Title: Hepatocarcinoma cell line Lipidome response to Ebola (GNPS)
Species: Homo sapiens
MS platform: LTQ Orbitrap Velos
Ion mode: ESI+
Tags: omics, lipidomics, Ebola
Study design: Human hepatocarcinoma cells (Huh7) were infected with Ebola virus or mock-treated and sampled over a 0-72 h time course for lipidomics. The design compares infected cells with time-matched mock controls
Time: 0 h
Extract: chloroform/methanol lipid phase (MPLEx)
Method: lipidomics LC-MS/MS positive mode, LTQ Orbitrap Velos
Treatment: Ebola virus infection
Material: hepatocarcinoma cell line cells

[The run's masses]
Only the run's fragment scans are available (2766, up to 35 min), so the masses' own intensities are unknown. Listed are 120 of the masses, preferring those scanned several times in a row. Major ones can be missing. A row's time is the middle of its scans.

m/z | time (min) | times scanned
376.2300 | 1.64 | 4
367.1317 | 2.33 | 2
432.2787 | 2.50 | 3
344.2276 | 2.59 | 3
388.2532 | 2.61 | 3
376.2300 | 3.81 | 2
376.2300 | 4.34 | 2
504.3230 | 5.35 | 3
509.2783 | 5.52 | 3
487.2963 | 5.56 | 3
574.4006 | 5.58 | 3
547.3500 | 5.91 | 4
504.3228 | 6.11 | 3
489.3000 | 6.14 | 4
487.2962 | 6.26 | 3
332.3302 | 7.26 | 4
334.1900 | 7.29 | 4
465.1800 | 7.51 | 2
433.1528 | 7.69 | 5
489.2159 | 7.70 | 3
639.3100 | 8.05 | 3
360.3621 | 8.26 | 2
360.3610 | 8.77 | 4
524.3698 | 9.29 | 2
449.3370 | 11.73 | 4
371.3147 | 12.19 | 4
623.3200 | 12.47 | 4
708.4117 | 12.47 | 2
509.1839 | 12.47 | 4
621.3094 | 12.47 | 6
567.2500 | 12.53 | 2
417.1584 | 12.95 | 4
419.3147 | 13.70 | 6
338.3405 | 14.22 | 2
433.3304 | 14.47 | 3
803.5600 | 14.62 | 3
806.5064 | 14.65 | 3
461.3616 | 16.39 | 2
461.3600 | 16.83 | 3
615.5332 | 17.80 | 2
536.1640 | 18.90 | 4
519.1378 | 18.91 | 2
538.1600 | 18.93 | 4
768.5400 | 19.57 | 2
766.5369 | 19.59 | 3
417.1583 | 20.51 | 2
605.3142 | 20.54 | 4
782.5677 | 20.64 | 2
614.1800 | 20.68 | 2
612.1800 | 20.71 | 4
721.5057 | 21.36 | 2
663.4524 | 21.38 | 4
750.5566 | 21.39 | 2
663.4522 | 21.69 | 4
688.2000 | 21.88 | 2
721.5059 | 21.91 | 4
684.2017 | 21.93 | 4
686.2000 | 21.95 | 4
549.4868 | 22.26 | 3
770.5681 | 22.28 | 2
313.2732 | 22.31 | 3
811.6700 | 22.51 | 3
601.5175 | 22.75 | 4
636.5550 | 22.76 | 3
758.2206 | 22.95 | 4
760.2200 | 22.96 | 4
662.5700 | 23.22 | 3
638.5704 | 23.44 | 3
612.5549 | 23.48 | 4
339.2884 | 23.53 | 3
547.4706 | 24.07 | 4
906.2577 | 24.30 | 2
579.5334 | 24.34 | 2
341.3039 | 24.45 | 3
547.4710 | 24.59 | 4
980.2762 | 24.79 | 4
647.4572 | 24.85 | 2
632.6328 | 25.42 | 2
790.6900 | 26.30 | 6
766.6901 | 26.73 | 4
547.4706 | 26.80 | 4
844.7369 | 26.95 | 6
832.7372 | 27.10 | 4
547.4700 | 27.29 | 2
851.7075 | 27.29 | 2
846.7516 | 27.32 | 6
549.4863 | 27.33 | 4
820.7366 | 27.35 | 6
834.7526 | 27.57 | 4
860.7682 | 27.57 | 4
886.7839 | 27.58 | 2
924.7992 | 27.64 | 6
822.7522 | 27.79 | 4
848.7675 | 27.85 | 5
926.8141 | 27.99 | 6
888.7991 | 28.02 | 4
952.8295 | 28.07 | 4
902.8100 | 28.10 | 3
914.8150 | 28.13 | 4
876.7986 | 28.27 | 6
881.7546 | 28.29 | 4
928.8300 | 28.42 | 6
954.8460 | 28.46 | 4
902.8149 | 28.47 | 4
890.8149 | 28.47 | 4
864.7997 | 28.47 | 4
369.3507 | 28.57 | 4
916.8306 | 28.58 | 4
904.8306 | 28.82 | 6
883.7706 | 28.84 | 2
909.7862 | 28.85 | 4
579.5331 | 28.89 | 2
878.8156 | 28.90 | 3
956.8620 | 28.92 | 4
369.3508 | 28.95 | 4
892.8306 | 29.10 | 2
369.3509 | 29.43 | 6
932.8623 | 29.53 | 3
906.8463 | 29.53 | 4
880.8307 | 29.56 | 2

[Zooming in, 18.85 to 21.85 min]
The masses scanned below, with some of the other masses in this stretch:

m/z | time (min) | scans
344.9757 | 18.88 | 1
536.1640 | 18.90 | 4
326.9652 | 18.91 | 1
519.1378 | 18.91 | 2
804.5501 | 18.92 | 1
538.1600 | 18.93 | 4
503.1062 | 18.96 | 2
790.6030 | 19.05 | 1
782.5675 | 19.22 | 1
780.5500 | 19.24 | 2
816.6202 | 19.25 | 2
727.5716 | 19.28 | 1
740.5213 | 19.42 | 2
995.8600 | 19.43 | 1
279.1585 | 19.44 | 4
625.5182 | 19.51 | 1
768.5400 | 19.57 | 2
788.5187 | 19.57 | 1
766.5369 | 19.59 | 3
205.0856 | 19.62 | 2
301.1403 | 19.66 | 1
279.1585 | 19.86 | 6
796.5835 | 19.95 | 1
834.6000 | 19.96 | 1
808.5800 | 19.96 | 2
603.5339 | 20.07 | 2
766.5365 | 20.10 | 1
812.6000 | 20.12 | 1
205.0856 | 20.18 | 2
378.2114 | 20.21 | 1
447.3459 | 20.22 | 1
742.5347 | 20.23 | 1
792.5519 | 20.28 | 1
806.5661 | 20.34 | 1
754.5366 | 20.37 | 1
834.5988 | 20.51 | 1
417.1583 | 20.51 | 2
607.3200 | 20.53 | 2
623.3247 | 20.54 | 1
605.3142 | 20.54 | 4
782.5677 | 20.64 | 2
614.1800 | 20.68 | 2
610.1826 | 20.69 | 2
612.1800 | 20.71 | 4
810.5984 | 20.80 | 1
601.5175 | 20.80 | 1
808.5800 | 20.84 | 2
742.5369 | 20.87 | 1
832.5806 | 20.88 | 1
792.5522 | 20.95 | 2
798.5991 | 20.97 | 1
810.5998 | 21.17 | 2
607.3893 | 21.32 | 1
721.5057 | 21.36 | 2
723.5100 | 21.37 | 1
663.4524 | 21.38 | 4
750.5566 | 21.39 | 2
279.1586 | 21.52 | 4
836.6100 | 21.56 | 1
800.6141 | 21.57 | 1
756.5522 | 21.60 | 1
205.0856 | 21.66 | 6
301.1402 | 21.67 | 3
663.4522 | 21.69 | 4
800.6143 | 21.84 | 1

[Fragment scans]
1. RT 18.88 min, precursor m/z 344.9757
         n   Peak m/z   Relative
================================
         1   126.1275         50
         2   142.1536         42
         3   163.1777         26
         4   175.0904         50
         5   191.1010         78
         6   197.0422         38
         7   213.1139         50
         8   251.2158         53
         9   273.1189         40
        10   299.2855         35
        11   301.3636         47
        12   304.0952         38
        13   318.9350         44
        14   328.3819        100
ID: By mass alone: 126.1275 C8H16N+. No confident formula. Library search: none.

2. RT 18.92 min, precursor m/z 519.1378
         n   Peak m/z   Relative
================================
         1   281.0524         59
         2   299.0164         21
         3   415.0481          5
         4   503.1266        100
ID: Reads as siloxane background ion. This scan alone may not settle the call. Estimated probability 0.93.

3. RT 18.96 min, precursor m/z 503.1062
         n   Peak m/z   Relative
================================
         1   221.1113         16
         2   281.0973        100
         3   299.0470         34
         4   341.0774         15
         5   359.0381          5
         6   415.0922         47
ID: Reads as siloxane background ion. This scan alone may not settle the call. Estimated probability 0.93.

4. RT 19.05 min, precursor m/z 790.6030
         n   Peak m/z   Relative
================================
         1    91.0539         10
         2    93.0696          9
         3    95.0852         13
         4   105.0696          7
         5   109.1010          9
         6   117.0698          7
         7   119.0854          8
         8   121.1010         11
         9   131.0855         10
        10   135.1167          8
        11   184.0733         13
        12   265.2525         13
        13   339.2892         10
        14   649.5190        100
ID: By mass alone: 135.1167 C10H15+, 131.0855 C10H11+, 121.1010 C9H13+, 119.0854 C9H11+, 117.0698 C9H9+, 109.1010 C8H13+, 105.0696 C8H9+, 95.0852 C7H11+, 93.0696 C7H9+, 91.0539 C7H7+. No confident formula. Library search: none.

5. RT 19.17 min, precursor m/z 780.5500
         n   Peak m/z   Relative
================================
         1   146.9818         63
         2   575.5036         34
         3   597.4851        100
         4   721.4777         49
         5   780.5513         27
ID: Ion C42H80NNaO8P+, likely [M+Na]+ of C42H80NO8P; structure open. Estimated probability 0.83. Class: Glycerophospholipids.
Peak assignments:
- 146.9818 = C2H5NaO4P+
- 575.5036 = C37H67O4+
- 721.4777 = C39H71NaO8P+ (C3H9N lost)
- 780.5513 = C42H80NNaO8P+ precursor

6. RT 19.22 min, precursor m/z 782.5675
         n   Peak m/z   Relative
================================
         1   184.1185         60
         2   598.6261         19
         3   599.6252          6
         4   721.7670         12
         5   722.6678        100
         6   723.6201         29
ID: Tentative composition C44H81NO8P+. Some main peaks are unassigned, so the spectrum may be mixed.

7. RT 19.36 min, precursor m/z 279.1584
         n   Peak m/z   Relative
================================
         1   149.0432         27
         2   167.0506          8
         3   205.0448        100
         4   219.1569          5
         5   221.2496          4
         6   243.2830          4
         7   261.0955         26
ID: Composition C16H23O4+; not identified further. This scan alone may not settle the call. Some main peaks are unassigned, so the spectrum may be mixed.

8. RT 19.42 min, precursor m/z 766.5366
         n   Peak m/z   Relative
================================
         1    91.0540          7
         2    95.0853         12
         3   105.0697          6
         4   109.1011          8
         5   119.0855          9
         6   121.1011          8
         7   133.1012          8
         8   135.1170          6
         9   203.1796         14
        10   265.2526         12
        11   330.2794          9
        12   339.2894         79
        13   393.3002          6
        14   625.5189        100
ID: [M+H]+ of PE 38:5, C43H76NO8P (rule-based lipid annotation). Sum composition; the individual chains are not resolved.
Peak assignments:
- 91.0540 = C7H7+
- 95.0853 = C7H11+
- 105.0697 = C8H9+
- 109.1011 = C8H13+
- 119.0855 = C9H11+
- 121.1011 = C9H13+
- 133.1012 = C10H13+
- 135.1170 = C10H15+
- 203.1796 = C15H23+
- 265.2526 = C18H33O+
- 330.2794 = C22H36NO+
- 339.2894 = C21H39O3+
- 393.3002 = C24H41O4+
- 625.5189 = C41H69O4+

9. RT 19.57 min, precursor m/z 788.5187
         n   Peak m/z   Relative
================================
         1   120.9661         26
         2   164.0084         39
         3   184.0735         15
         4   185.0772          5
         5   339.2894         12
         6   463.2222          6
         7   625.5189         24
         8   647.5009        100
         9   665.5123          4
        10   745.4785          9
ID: Appears at about the same time as scan 8, and together they fit one molecule, C43H76NO8P, as [M+H]+ there and [M+Na]+ here. That would make the ion C43H76NNaO8P+.
Peak assignments:
- 164.0084 = C2H8NNaO4P+
- 339.2894 = C21H39O3+
- 463.2222 = C23H37NaO6P+
- 625.5189 = C41H69O4+
- 745.4785 = C41H71NaO8P+ (C2H5N lost)

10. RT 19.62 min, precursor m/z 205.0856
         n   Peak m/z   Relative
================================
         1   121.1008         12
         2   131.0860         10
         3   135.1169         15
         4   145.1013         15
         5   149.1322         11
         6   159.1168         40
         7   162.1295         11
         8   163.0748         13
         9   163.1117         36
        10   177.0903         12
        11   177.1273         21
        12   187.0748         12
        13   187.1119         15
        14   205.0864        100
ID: Tentative composition C12H13O3+. This spectrum alone may not be enough to confirm it.

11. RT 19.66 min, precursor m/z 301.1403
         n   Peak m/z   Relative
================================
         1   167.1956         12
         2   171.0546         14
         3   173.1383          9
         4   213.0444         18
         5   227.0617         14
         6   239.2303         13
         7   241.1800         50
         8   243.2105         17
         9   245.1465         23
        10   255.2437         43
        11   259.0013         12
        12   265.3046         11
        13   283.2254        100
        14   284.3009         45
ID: Composition C16H22NaO4+; not identified further. This ion alone may not settle the call. Some main peaks are unassigned, so the spectrum may be mixed.

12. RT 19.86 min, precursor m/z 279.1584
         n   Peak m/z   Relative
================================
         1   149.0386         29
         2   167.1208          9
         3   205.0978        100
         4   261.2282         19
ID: Composition C16H23O4+; not identified further. This scan alone may not settle the call. Some main peaks are unassigned, so the spectrum may be mixed.

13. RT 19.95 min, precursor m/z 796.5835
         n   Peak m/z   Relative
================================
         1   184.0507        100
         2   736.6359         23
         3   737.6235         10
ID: Tentative composition C45H83NO8P+.

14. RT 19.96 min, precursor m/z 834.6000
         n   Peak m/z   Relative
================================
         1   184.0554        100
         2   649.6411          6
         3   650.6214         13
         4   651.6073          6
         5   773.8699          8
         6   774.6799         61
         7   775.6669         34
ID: Tentative composition C48H85NO8P+. This scan alone may not settle the call. Some main peaks are unassigned, so the spectrum may be mixed.

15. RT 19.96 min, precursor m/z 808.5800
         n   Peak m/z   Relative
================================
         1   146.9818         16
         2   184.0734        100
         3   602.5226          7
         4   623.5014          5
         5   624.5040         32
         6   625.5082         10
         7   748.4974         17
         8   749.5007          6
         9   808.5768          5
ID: Tentatively the lipid PC 38:5 (C46H82NO8P, [M+H]+). Estimated probability 0.56.
Peak assignments:
- 184.0734 = C5H15NO4P+
- 808.5768 = C46H83NO8P+ precursor

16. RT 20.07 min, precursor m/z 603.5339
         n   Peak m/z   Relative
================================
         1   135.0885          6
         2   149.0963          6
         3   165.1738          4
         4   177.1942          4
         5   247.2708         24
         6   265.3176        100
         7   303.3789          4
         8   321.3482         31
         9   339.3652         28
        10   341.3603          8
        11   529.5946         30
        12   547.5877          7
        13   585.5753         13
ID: Tentative composition C39H71O4+. Some main peaks are unassigned, so the spectrum may be mixed.

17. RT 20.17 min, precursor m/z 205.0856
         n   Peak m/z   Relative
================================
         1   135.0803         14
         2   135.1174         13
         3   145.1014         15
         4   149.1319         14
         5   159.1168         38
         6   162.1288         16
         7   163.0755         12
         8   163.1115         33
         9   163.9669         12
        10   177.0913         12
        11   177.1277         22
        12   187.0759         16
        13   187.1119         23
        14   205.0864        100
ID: Tentative composition C12H13O3+. This spectrum alone may not be enough to confirm it.

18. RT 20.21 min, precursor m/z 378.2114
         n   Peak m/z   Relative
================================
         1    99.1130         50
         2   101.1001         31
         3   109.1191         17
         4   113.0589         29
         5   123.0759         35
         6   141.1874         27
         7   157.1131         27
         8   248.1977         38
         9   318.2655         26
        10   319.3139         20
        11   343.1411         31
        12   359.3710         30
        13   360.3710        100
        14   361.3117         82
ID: Tentative composition C17H32NO8+. Some main peaks are unassigned, so the spectrum may be mixed.

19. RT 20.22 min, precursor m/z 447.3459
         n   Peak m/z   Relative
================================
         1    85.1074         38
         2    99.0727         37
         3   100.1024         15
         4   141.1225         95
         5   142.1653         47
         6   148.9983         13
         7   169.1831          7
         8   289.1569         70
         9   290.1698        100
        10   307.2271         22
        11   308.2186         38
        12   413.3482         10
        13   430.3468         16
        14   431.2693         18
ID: Tentative composition C28H47O4+. Some main peaks are unassigned, so the spectrum may be mixed.

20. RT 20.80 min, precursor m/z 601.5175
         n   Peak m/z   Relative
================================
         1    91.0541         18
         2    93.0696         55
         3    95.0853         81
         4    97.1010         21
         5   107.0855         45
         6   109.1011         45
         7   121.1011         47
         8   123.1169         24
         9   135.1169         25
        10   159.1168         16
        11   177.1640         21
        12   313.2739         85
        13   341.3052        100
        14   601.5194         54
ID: Tentative composition C39H69O4+.
Peak assignments:
- 91.0541 = C7H7+
- 93.0696 = C7H9+
- 95.0853 = C7H11+
- 97.1010 = C7H13+
- 107.0855 = C8H11+
- 109.1011 = C8H13+
- 121.1011 = C9H13+
- 123.1169 = C9H15+
- 135.1169 = C10H15+
- 159.1168 = C12H15+
- 177.1640 = C13H21+
- 313.2739 = C19H37O3+
- 341.3052 = C21H41O3+
- 601.5194 = C39H69O4+ precursor

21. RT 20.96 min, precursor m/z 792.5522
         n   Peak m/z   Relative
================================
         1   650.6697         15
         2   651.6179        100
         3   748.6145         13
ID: Tentative composition C45H79NO8P+. Some main peaks are unassigned, so the spectrum may be mixed.

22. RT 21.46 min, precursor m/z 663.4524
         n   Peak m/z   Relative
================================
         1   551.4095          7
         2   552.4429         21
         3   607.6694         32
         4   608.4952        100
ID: Composition C42H64O4P+; not identified further. This scan alone may not settle the call. Some main peaks are unassigned, so the spectrum may be mixed.

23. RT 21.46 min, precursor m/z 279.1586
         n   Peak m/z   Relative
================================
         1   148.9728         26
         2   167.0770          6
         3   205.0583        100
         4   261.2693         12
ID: Tentative composition C16H23O4+. This scan alone may not settle the call. Some main peaks are unassigned, so the spectrum may be mixed.

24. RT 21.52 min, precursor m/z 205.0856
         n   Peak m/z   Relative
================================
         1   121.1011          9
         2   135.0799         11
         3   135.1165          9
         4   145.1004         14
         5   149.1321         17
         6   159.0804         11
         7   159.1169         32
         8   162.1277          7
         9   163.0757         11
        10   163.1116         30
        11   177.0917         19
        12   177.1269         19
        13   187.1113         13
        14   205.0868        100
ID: Tentative composition C12H13O3+. This scan alone may not settle the call.

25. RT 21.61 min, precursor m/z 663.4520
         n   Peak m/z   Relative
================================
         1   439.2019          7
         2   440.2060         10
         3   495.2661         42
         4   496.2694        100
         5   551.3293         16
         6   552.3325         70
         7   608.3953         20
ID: Likely Tris(2,4-di-tert-butylphenyl)phosphate, CC(C)(C)c1ccc(OP(=O)(Oc2ccc(C(C)(C)C)cc2C(C)(C)C)Oc2ccc(C(C)(C)C)cc2C(C)(C)C)c(C(C)(C)C)c1 (C42H63O4P, [M+H]+).

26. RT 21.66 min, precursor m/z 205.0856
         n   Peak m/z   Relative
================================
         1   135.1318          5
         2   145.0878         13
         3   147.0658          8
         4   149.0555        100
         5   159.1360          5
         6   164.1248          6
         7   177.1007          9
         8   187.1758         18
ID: Tentative composition C12H13O3+. This scan alone may not settle the call. Some main peaks are unassigned, so the spectrum may be mixed.

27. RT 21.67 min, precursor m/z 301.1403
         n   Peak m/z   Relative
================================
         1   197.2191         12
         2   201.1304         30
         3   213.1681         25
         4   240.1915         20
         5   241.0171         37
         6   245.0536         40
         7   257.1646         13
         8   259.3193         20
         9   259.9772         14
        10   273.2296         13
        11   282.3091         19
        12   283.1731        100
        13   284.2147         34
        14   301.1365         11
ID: Tentative composition C16H22NaO4+. Some main peaks are unassigned, so the spectrum may be mixed.

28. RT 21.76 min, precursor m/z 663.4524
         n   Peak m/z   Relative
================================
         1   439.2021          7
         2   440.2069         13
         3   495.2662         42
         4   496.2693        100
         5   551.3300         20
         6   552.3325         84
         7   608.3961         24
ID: Likely Tris(2,4-di-tert-butylphenyl)phosphate, CC(C)(C)c1ccc(OP(=O)(Oc2ccc(C(C)(C)C)cc2C(C)(C)C)Oc2ccc(C(C)(C)C)cc2C(C)(C)C)c(C(C)(C)C)c1 (C42H63O4P, [M+H]+).

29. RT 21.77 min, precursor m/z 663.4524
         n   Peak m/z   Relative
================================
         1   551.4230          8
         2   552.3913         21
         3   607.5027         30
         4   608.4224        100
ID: Composition C42H64O4P+; not identified further. This scan alone may not settle the call.

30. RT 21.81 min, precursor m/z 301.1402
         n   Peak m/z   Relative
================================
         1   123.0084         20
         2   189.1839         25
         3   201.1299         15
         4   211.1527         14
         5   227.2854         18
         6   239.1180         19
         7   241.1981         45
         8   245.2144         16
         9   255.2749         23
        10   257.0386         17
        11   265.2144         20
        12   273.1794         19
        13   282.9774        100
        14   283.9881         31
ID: Composition C16H22NaO4+; not identified further. This ion alone may not settle the call. Some main peaks are unassigned, so the spectrum may be mixed.

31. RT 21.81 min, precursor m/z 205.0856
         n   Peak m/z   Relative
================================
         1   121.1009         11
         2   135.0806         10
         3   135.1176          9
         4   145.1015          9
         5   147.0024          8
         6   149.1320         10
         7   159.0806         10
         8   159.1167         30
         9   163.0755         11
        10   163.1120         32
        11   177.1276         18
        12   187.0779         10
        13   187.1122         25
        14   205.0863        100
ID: Tentative composition C12H13O3+. This scan alone may not settle the call.

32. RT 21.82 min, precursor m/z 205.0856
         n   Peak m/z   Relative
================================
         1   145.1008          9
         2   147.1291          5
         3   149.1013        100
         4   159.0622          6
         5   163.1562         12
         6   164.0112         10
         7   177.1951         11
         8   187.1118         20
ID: Tentative composition C12H13O3+. This scan alone may not settle the call. Some main peaks are unassigned, so the spectrum may be mixed.

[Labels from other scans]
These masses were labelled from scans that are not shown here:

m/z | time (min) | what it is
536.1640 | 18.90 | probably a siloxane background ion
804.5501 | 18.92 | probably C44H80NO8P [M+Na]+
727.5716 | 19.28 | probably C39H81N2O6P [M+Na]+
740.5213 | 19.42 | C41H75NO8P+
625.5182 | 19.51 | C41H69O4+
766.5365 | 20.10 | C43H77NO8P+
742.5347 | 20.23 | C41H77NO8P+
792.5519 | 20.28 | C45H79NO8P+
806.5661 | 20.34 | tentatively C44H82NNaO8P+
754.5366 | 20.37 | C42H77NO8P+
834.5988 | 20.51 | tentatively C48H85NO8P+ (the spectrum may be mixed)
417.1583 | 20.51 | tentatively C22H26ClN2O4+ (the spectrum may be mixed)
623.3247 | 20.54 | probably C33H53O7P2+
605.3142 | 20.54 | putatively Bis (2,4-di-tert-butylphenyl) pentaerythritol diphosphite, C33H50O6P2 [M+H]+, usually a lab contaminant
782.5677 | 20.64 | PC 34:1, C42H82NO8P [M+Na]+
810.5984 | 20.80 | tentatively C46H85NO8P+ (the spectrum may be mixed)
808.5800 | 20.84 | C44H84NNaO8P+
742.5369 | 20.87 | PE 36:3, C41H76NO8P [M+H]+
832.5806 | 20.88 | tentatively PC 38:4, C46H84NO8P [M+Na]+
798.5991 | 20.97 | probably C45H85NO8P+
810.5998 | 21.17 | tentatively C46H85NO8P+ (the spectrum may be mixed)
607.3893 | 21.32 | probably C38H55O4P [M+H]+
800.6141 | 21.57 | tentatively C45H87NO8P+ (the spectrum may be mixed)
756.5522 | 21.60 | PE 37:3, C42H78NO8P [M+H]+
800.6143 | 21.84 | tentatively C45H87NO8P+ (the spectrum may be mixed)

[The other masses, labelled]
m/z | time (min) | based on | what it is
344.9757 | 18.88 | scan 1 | no label
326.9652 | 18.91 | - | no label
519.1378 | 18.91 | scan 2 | probably a siloxane background ion
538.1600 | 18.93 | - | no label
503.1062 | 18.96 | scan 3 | probably a siloxane background ion
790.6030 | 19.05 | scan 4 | no label
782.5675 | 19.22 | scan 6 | tentatively C44H81NO8P+ (the spectrum may be mixed)
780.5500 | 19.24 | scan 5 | probably C42H80NO8P [M+Na]+
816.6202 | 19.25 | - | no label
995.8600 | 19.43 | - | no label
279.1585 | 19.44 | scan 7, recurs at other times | probably C16H23O4+ (the spectrum may be mixed) (perhaps background, or a peak's tail)
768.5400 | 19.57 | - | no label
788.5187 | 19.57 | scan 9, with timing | probably [M+Na]+ of the molecule that gives 766.5369 (PE 38:5)
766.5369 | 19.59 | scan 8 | PE 38:5, C43H76NO8P [M+H]+
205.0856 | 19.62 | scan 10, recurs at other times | tentatively C12H13O3+ (perhaps background, or a peak's tail)
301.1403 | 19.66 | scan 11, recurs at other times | probably C16H22NaO4+ (the spectrum may be mixed) (perhaps background, or a peak's tail)
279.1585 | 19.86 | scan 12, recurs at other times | probably C16H23O4+ (the spectrum may be mixed) (perhaps background, or a peak's tail)
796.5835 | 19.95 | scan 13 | tentatively C45H83NO8P+
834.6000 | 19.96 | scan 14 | tentatively C48H85NO8P+ (the spectrum may be mixed)
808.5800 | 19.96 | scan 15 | tentatively PC 38:5, C46H82NO8P [M+H]+
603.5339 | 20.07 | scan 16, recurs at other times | tentatively C39H71O4+ (the spectrum may be mixed) (perhaps background, or a peak's tail)
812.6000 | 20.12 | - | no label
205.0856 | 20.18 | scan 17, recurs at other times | tentatively C12H13O3+ (perhaps background, or a peak's tail)
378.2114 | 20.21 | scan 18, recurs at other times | tentatively C17H32NO8+ (the spectrum may be mixed) (perhaps background, or a peak's tail)
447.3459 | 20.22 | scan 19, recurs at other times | tentatively C28H47O4+ (the spectrum may be mixed) (perhaps background, or a peak's tail)
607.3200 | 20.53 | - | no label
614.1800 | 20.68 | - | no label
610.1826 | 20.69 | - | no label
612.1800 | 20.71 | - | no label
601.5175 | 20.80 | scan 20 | tentatively C39H69O4+
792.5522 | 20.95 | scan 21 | tentatively C45H79NO8P+ (the spectrum may be mixed)
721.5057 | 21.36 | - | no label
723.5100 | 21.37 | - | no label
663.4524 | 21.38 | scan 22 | probably C42H64O4P+ (the spectrum may be mixed)
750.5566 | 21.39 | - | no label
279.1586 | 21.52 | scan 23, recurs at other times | tentatively C16H23O4+ (the spectrum may be mixed) (perhaps background, or a peak's tail)
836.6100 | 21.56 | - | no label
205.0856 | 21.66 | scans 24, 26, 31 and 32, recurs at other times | tentatively C12H13O3+ (perhaps background, or a peak's tail)
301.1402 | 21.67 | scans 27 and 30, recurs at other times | tentatively C16H22NaO4+ (the spectrum may be mixed) (perhaps background, or a peak's tail)
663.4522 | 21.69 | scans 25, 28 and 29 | likely Tris(2,4-di-tert-butylphenyl)phosphate, C42H63O4P [M+H]+, usually a lab contaminant

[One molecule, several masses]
- At 19.59 min, 2 masses probably come from one molecule, PE 38:5 (C43H76NO8P): 766.5369 [M+H]+ and 788.5187 [M+Na]+.